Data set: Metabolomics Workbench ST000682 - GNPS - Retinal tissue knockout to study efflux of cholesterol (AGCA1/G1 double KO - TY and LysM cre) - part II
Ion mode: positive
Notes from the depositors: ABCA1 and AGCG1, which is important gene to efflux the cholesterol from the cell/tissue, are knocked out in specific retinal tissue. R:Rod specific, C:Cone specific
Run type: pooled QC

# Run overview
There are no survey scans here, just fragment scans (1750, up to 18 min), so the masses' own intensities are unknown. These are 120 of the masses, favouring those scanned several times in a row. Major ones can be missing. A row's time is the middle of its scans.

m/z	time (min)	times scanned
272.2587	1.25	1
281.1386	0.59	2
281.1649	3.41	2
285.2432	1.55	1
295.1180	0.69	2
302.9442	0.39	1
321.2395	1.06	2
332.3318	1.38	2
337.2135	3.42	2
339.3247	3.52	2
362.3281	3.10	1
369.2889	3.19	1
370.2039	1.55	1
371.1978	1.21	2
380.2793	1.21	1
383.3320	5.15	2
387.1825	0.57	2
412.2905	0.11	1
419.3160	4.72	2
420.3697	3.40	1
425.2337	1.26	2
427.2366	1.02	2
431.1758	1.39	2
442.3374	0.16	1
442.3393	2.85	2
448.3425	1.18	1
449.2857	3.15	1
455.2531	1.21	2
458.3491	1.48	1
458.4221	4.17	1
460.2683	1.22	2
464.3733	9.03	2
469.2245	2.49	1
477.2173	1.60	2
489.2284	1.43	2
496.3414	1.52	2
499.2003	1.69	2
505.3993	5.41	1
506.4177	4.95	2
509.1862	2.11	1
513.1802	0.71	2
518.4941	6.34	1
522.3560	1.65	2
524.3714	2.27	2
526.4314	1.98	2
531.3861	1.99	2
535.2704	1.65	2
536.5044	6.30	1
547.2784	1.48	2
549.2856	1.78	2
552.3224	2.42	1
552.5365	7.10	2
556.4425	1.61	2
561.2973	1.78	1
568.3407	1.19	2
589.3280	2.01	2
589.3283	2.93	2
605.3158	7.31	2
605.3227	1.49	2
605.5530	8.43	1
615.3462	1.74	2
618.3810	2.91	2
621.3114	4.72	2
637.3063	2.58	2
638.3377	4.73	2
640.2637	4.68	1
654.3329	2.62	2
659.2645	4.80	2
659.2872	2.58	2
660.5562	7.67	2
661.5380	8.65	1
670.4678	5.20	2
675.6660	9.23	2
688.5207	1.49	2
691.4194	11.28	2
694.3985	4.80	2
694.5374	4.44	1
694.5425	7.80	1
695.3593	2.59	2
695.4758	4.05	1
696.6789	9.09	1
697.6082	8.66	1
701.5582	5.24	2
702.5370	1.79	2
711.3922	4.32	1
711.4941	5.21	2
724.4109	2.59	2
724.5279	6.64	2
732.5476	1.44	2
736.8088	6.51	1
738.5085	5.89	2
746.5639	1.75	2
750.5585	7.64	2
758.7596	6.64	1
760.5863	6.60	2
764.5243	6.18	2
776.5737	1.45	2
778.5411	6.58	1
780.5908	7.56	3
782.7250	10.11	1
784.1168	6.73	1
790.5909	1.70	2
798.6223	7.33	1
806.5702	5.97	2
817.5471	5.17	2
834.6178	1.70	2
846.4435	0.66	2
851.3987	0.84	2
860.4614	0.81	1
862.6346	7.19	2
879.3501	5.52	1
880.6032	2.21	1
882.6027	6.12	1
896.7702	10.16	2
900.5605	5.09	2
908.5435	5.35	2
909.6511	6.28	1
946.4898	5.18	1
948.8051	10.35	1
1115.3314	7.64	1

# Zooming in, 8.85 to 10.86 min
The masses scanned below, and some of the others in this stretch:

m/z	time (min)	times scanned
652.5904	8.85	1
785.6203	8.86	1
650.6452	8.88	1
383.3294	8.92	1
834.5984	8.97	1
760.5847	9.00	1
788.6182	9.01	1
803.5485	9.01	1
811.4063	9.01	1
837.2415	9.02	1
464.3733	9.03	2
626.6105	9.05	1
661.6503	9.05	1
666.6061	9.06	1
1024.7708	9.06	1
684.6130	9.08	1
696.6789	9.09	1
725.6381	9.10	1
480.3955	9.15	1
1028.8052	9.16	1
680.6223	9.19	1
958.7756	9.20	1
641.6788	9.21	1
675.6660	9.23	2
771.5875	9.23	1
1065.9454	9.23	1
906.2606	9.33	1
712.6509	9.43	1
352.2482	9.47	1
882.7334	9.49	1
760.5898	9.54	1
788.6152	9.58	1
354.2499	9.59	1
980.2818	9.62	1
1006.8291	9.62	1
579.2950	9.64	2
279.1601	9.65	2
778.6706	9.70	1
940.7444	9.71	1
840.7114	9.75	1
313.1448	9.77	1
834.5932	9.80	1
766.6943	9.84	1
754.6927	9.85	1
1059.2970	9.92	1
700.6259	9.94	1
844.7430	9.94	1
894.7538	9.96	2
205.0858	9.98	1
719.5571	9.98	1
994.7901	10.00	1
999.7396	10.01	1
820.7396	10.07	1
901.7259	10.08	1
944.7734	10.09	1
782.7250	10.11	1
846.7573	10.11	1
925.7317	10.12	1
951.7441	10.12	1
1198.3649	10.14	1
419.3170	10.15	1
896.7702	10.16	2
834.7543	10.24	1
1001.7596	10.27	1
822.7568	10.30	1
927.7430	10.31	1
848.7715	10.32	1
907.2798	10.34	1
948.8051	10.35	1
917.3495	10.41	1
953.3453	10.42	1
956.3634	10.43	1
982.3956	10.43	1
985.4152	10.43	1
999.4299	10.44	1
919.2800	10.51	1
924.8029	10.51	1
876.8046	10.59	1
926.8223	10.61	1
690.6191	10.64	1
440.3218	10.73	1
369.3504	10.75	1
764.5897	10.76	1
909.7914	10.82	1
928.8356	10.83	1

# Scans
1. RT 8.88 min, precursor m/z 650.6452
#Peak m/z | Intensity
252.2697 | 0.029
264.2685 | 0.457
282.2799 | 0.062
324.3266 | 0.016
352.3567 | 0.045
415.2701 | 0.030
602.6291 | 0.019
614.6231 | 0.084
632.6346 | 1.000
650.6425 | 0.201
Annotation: Level 3: Cer 18:1;O2/24:0 | C42H83NO3 | [M+H]+. Double-bond positions are not determined.
Annotated peaks: 650.6425 C42H84NO3+ precursor; 632.6346 C42H82NO2+ (loss of H2O); 614.6231 C42H80NO+ (loss of 2 H2O); 352.3567 C23H46NO+; 282.2799 C18H36NO+; 264.2685 C18H34N+

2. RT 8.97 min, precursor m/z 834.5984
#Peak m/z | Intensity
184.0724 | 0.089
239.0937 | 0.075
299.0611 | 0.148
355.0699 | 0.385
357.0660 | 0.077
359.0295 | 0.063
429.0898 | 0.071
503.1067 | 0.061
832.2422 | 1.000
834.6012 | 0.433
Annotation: Best ion formula, uncertain: C48H85NO8P+.

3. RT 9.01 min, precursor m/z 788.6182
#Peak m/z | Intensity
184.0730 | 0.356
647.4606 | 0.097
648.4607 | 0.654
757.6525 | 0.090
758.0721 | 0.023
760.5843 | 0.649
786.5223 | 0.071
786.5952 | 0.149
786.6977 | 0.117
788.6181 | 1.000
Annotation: phosphatidylcholine; PC 36:1; C44H86NO8P; [M+H]+.
Annotated peaks: 788.6181 C44H87NO8P+ precursor; 760.5843 C42H83NO8P+ (loss of C2H4); 648.4607 C34H67NO8P+ (loss of C10H20); 647.4606 C35H68O8P+ (loss of C9H19N); 184.0730 C5H15NO4P+

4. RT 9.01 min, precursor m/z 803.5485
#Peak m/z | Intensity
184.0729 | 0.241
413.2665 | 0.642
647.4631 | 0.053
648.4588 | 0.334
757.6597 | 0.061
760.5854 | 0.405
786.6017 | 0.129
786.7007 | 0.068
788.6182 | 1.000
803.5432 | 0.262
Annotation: Best ion formula, uncertain: C48H76NaO8+. A better scan would help confirm this. Some main peaks are unassigned, so the spectrum may be mixed.

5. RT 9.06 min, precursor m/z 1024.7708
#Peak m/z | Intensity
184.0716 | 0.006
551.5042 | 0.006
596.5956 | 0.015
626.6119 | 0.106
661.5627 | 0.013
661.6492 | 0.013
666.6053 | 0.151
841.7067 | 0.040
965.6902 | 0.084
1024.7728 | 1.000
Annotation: Tentatively the lipid PC 52:6 (C60H108NO8P, [M+Na]+). Another ion of the same compound would help confirm this. Confidence 0.61.
Annotated peaks: 1024.7728 C60H108NNaO8P+ precursor; 965.6902 C57H99NaO8P+ (loss of C3H9N); 596.5956 C38H78NO3+

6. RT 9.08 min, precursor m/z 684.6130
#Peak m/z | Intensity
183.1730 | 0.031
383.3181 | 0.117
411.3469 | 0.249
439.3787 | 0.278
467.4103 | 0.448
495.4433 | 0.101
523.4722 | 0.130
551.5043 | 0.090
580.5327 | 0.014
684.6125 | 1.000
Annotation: triacylglycerol; TG 38:0; C41H78O6; [M+NH4]+.
Annotated peaks: 684.6125 C41H82NO6+ precursor; 551.5043 C35H67O4+ (loss of C6H15NO2); 523.4722 C33H63O4+ (loss of C8H19NO2); 495.4433 C31H59O4+ (loss of C10H23NO2); 467.4103 C29H55O4+; 439.3787 C27H51O4+; 411.3469 C25H47O4+; 183.1730 C12H23O+

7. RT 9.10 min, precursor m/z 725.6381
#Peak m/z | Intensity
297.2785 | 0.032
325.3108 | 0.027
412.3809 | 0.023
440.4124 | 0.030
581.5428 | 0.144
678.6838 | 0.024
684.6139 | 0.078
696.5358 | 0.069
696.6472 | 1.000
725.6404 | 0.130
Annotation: Best ion formula, uncertain: C43H85N2O6+. Another ion of the same compound would help confirm this. Some main peaks are unassigned, so the spectrum may be mixed.

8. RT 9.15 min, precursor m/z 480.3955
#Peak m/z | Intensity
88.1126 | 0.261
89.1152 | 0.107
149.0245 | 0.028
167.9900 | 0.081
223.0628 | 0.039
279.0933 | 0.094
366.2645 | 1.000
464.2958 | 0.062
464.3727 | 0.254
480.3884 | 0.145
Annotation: Fragments with one fitting formula: 88.1126 C5H14N+. Ranked ion formulas (unconfirmed): C31H50N3O+, score 0.11. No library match.

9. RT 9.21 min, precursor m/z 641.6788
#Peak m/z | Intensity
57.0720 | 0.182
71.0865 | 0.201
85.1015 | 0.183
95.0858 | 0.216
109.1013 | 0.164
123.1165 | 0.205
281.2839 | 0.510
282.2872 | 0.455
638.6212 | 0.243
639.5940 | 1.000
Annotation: Fragments with one fitting formula: 123.1165 C9H15+, 109.1013 C8H13+, 95.0858 C7H11+, 85.1015 C6H13+. No formula scored well. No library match.

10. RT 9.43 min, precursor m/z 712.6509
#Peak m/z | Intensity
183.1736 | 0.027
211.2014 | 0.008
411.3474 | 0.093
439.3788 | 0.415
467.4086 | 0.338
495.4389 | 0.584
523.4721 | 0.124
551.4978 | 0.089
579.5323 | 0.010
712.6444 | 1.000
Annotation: Best ion formula, uncertain: C43H86NO6+.
Annotated peaks: 712.6444 C43H86NO6+ precursor; 523.4721 C33H63O4+ (loss of C10H23NO2); 495.4389 C31H59O4+; 467.4086 C29H55O4+; 439.3788 C27H51O4+; 411.3474 C25H47O4+; 183.1736 C12H23O+

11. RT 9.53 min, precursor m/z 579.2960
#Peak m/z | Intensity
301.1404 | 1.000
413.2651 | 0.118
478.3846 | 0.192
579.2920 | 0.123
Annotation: Ion formula C32H44NaO8+; adduct and structure open. Confidence 0.98.
Annotated peaks: 579.2920 C32H44NaO8+ precursor; 413.2651 C24H38NaO4+ (loss of C8H6O4); 301.1404 C16H22NaO4+

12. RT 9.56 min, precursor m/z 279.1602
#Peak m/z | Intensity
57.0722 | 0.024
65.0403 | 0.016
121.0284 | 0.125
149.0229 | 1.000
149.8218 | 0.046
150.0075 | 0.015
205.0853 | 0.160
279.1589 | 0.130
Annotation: Ion C16H23O4+, likely [M+H]+ of C16H22O4; structure open. Confidence 0.96. Class: Benzene and substituted derivatives.
Annotated peaks: 279.1589 C16H23O4+ precursor; 205.0853 C12H13O3+ (loss of C4H10O); 149.0229 C8H5O3+ (loss of C8H18O); 121.0284 C7H5O2+ (loss of C9H18O2)
Possible structures for C16H22O4 [M+H]+ (probability): Octyl hydrogen phthalate, CCCCCCCCOC(=O)c1ccccc1C(=O)O, p=0.45; Dibutyl phthalate, CCCCOC(=O)c1ccccc1C(=O)OCCCC, p=0.12; Diisobutyl phthalate, CC(C)COC(=O)c1ccccc1C(=O)OCC(C)C, p=0.03; not listed, p=0.40

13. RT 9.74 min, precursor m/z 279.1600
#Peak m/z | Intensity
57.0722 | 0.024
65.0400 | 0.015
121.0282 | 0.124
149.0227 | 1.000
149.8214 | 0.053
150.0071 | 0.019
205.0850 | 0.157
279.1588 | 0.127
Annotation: Ion C16H23O4+, likely [M+H]+ of C16H22O4; structure open. Confidence 0.96. Class: Benzene and substituted derivatives.
Annotated peaks: 279.1588 C16H23O4+ precursor; 205.0850 C12H13O3+ (loss of C4H10O); 149.0227 C8H5O3+ (loss of C8H18O); 121.0282 C7H5O2+ (loss of C9H18O2)
Possible structures for C16H22O4 [M+H]+ (probability): Octyl hydrogen phthalate, CCCCCCCCOC(=O)c1ccccc1C(=O)O, p=0.49; Dibutyl phthalate, CCCCOC(=O)c1ccccc1C(=O)OCCCC, p=0.10; Diisobutyl phthalate, CC(C)COC(=O)c1ccccc1C(=O)OCC(C)C, p=0.03; not listed, p=0.38

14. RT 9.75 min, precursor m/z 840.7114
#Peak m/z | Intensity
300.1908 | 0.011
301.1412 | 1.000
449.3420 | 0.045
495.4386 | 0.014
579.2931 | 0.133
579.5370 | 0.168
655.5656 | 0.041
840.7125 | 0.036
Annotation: Ion C53H94NO6+, likely [M+NH4]+ of C53H90O6; structure open. Confidence 0.73. Class: Glycerolipids. A better scan would help confirm this.
Annotated peaks: 840.7125 C53H94NO6+ precursor; 655.5656 C43H75O4+ (loss of C10H19NO2); 449.3420 C31H45O2+; 301.1412 C18H21O4+

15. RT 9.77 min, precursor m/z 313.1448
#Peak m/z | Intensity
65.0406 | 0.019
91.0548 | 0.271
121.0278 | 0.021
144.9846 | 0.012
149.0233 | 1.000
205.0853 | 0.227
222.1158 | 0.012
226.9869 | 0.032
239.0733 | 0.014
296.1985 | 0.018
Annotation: [M+H]+ of C19H20O4; probably Benzyl butyl phthalate, CCCCOC(=O)c1ccccc1C(=O)OCc1ccccc1 or a near isomer. Confidence 0.81. Class: Benzene and substituted derivatives.
Annotated peaks: 205.0853 C12H13O3+ (loss of C7H8O); 149.0233 C8H5O3+ (loss of C11H16O); 91.0548 C7H7+
Possible structures for C19H20O4 [M+H]+ (probability): Benzyl butyl phthalate, CCCCOC(=O)c1ccccc1C(=O)OCc1ccccc1, p=0.45; not listed, p=0.55

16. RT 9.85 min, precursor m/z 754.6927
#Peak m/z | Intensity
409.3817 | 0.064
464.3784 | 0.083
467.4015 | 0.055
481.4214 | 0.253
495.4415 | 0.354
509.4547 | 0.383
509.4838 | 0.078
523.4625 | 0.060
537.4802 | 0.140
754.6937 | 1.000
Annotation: [M+NH4]+ of TG 43:0, C46H88O6 (rule-based lipid annotation).
Annotated peaks: 754.6937 C46H92NO6+ precursor; 509.4547 C32H61O4+; 495.4415 C31H59O4+; 481.4214 C30H57O4+; 409.3817 C30H49+

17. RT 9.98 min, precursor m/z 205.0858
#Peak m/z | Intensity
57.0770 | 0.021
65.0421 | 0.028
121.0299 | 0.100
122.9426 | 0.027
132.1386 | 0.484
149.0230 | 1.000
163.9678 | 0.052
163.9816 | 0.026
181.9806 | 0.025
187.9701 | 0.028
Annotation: Precursor loses C4H8 to 149.0230. No formula scored well. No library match.

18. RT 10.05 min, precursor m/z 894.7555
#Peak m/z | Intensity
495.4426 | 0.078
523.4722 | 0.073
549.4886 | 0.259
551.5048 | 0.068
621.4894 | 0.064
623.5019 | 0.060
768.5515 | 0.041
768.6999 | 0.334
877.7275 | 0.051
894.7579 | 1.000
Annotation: Ion formula C57H100NO6+; adduct and structure open. Confidence 0.99. Class: Glycerolipids.
Annotated peaks: 894.7579 C57H100NO6+ precursor; 877.7275 C57H97O6+ (loss of NH3); 768.6999 C54H90NO+; 623.5019 C41H67O4+; 621.4894 C41H65O4+; 551.5048 C35H67O4+; 549.4886 C35H65O4+; 523.4722 C33H63O4+

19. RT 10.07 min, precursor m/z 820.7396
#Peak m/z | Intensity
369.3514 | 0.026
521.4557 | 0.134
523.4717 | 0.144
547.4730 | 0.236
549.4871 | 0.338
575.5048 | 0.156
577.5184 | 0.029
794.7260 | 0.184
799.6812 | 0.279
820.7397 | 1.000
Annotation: Ion formula C51H98NO6+; adduct and structure open. Confidence 1.00. Class: Glycerolipids.
Annotated peaks: 820.7397 C51H98NO6+ precursor; 794.7260 C49H96NO6+ (loss of C2H2); 577.5184 C37H69O4+; 575.5048 C37H67O4+; 549.4871 C35H65O4+; 547.4730 C35H63O4+; 523.4717 C33H63O4+; 521.4557 C33H61O4+; 369.3514 C27H45+

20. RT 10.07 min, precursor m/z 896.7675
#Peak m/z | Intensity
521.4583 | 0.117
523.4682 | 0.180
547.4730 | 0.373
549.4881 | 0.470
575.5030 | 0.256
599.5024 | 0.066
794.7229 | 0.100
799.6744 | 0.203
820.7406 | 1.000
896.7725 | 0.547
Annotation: Ion formula C57H102NO6+; adduct and structure open. Confidence 0.98. Class: Glycerolipids.
Annotated peaks: 896.7725 C57H102NO6+ precursor; 820.7406 C51H98NO6+ (loss of C6H4); 794.7229 C49H96NO6+ (loss of C8H6); 599.5024 C39H67O4+; 575.5030 C37H67O4+; 549.4881 C35H65O4+; 547.4730 C35H63O4+; 523.4682 C33H63O4+

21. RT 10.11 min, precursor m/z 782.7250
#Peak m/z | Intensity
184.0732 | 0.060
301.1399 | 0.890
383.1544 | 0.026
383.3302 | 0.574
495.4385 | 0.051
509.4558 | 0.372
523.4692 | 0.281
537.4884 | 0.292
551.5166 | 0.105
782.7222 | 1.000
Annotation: [M+NH4]+ of TG 45:0, C48H92O6 (rule-based lipid annotation).
Annotated peaks: 782.7222 C48H96NO6+ precursor; 537.4884 C34H65O4+; 523.4692 C33H63O4+; 509.4558 C32H61O4+; 495.4385 C31H59O4+; 383.3302 C27H43O+

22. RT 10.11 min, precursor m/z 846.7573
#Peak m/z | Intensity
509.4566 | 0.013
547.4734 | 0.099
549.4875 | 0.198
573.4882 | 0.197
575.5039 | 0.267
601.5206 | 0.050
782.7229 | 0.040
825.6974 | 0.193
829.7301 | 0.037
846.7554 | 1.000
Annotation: [M+NH4]+ of TG 50:3, C53H96O6 (rule-based lipid annotation).
Annotated peaks: 846.7554 C53H100NO6+ precursor; 829.7301 C53H97O6+ (loss of NH3); 782.7229 C48H96NO6+ (loss of C5H4); 601.5206 C39H69O4+; 575.5039 C37H67O4+; 573.4882 C37H65O4+; 549.4875 C35H65O4+; 547.4734 C35H63O4+; 509.4566 C32H61O4+

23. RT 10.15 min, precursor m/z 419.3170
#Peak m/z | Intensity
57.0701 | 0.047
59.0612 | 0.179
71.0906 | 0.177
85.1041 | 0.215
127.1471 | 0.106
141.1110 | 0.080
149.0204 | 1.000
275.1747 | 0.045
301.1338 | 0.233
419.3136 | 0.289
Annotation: Ion C26H43O4+, likely [M+H]+ of C26H42O4; structure open. Some main peaks are unassigned, so the spectrum may be mixed.

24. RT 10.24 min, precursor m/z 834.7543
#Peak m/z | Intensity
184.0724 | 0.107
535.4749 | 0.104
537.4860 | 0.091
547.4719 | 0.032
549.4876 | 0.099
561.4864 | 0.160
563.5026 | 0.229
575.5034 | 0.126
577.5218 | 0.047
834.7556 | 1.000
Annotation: [M+NH4]+ of TG 49:2, C52H96O6 (rule-based lipid annotation). Only the total of carbons and double bonds is known.
Annotated peaks: 834.7556 C52H100NO6+ precursor; 577.5218 C37H69O4+; 575.5034 C37H67O4+; 563.5026 C36H67O4+; 561.4864 C36H65O4+; 549.4876 C35H65O4+; 547.4719 C35H63O4+; 537.4860 C34H65O4+

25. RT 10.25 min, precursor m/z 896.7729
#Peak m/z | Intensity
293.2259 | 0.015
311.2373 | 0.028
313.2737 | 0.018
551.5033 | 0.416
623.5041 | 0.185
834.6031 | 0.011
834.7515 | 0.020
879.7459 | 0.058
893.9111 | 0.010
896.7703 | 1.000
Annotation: Level 3: TG 54:6 | C57H98O6 | [M+NH4]+.
Annotated peaks: 896.7703 C57H102NO6+ precursor; 879.7459 C57H99O6+ (loss of NH3); 623.5041 C41H67O4+; 551.5033 C35H67O4+; 313.2737 C19H37O3+; 311.2373 C22H31O+

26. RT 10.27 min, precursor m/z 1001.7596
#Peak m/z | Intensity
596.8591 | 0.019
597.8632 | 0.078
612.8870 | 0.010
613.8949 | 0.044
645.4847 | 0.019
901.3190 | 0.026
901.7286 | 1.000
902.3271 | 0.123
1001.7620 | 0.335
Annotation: Best ion formula, uncertain: C65H102NaO6+.

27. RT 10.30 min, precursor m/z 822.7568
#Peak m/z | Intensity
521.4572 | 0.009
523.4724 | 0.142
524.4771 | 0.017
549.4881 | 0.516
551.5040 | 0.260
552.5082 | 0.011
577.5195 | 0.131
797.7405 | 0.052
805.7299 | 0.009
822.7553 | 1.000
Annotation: triacylglycerol; TG 48:1; C51H96O6; [M+NH4]+. Sum composition; the individual chains are not resolved.
Annotated peaks: 822.7553 C51H100NO6+ precursor; 577.5195 C37H69O4+; 551.5040 C35H67O4+; 549.4881 C35H65O4+; 523.4724 C33H63O4+

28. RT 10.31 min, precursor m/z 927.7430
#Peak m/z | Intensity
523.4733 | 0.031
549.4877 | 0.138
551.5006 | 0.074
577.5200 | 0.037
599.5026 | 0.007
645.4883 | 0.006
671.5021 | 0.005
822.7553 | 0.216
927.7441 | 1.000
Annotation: Best ion formula, uncertain: C59H100NaO6+.
Annotated peaks: 927.7441 C59H100NaO6+ precursor; 822.7553 C57H99NaO+•; 577.5200 C37H69O4+; 523.4733 C33H63O4+

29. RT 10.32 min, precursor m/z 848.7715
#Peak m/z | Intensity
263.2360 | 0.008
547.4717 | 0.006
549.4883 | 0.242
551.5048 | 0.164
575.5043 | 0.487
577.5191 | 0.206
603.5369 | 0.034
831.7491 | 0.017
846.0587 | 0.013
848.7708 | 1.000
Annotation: triacylglycerol; TG 50:2; C53H98O6; [M+NH4]+. Only the total of carbons and double bonds is known.
Annotated peaks: 848.7708 C53H102NO6+ precursor; 603.5369 C39H71O4+; 577.5191 C37H69O4+; 575.5043 C37H67O4+; 551.5048 C35H67O4+; 549.4883 C35H65O4+

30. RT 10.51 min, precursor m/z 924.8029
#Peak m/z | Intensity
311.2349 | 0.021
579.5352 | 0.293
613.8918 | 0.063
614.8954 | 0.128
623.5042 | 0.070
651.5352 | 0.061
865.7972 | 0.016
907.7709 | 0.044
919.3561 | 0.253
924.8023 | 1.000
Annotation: Lipid: TG 56:6 (C59H102O6, [M+NH4]+). Sum composition; the individual chains are not resolved.
Annotated peaks: 924.8023 C59H106NO6+ precursor; 907.7709 C59H103O6+ (loss of NH3); 865.7972 C58H105O4+ (loss of CHNO2); 651.5352 C43H71O4+; 623.5042 C41H67O4+; 579.5352 C37H71O4+; 311.2349 C22H31O+

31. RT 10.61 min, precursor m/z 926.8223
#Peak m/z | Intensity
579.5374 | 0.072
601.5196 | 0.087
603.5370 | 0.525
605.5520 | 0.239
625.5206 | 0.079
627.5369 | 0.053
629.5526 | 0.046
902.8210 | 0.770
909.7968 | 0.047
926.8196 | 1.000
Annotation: Precursor ion composition C59H108NO6+; no structure assigned.
Annotated peaks: 926.8196 C59H108NO6+ precursor; 629.5526 C41H73O4+; 627.5369 C41H71O4+; 625.5206 C41H69O4+; 603.5370 C39H71O4+; 601.5196 C39H69O4+

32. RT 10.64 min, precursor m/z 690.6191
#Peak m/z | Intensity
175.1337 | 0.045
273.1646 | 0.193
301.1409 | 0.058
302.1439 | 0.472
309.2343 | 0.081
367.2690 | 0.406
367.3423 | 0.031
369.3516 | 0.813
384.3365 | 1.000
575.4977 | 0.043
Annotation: CE 20:4, C47H76O2, [M+NH4]+; cholesteryl ester by its class-specific fragments.
Annotated peaks: 384.3365 C27H44O+•; 369.3516 C27H45+; 273.1646 C21H21+

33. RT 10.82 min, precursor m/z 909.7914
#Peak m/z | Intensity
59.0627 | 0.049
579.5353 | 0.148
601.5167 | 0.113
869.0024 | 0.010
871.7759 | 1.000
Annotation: Best ion formula, uncertain: C59H105O6+. Another ion of the same compound would help confirm this. Confidence 0.51.
Annotated peaks: 871.7759 C56H103O6+ (loss of C3H2); 601.5167 C39H69O4+; 579.5353 C37H71O4+

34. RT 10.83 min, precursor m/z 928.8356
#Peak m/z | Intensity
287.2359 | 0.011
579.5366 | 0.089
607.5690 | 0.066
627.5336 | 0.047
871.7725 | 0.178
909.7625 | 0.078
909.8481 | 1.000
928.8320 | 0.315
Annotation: Ion formula C59H110NO6+; adduct and structure open. Some main peaks are unassigned, so the spectrum may be mixed.

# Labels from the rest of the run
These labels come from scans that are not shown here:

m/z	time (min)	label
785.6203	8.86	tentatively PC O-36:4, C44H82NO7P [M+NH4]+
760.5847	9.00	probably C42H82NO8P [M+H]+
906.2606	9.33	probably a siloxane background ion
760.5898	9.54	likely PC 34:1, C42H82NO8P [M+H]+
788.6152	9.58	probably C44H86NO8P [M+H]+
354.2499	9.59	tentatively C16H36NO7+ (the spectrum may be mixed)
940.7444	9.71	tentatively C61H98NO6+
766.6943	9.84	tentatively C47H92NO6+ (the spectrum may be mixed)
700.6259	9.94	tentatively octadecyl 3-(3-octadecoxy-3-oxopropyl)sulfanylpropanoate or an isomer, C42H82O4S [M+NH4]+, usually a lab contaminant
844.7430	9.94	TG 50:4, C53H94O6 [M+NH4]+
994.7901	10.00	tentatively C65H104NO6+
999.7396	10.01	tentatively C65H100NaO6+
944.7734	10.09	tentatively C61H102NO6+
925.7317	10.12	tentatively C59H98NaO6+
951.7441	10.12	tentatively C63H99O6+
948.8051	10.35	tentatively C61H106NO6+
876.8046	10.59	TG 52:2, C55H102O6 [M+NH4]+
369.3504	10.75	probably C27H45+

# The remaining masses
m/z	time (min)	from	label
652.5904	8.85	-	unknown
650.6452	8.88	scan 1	Cer 18:1;O2/24:0, C42H83NO3 [M+H]+
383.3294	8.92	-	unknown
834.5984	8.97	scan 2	tentatively C48H85NO8P+
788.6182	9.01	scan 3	PC 36:1, C44H86NO8P [M+H]+
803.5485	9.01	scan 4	tentatively C48H76NaO8+ (the spectrum may be mixed)
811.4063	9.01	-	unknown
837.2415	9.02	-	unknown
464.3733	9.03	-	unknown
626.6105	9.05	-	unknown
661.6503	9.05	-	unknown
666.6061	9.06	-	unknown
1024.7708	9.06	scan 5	tentatively PC 52:6, C60H108NO8P [M+Na]+
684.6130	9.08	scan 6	TG 38:0, C41H78O6 [M+NH4]+
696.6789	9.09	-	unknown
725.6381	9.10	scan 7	tentatively C43H85N2O6+ (the spectrum may be mixed)
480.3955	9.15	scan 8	unknown
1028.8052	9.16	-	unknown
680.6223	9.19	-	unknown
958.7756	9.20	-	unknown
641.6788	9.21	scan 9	unknown
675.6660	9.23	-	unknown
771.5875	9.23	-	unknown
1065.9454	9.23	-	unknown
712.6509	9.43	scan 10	tentatively C43H86NO6+
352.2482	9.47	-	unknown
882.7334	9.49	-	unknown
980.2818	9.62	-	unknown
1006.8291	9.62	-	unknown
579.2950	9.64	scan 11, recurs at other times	C32H44NaO8+ (perhaps background, or a peak's tail)
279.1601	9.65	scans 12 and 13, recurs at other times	probably C16H22O4 [M+H]+ (perhaps background, or a peak's tail)
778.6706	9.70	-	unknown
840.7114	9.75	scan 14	probably C53H90O6 [M+NH4]+
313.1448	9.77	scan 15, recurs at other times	likely Benzyl butyl phthalate or an isomer, C19H20O4 [M+H]+, usually a lab contaminant (perhaps background, or a peak's tail)
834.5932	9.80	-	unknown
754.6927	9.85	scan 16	TG 43:0, C46H88O6 [M+NH4]+
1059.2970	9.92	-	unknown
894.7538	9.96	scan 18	C57H100NO6+
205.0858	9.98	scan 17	unknown
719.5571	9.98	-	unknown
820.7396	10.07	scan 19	C51H98NO6+
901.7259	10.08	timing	probably [M+Na]+ of the molecule that gives 896.7702 (TG 54:6)
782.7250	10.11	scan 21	TG 45:0, C48H92O6 [M+NH4]+
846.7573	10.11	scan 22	TG 50:3, C53H96O6 [M+NH4]+
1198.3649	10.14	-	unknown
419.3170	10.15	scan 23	probably C26H42O4 [M+H]+ (the spectrum may be mixed)
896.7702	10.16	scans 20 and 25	TG 54:6, C57H98O6 [M+NH4]+
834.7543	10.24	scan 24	TG 49:2, C52H96O6 [M+NH4]+
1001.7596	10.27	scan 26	tentatively C65H102NaO6+
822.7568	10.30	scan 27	TG 48:1, C51H96O6 [M+NH4]+
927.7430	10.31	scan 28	tentatively C59H100NaO6+
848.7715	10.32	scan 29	TG 50:2, C53H98O6 [M+NH4]+
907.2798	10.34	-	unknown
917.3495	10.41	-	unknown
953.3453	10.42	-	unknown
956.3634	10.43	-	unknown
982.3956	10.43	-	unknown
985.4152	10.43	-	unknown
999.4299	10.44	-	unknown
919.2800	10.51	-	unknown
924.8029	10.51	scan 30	TG 56:6, C59H102O6 [M+NH4]+
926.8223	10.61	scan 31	C59H108NO6+
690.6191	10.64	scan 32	CE 20:4, C47H76O2 [M+NH4]+
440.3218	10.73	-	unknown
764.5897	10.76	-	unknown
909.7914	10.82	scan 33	tentatively C59H105O6+
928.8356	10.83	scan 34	probably C59H110NO6+ (the spectrum may be mixed)

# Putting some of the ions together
- At 10.16 min, 2 masses probably come from one molecule, TG 54:6 (C57H98O6): 896.7702 [M+NH4]+ and 901.7259 [M+Na]+.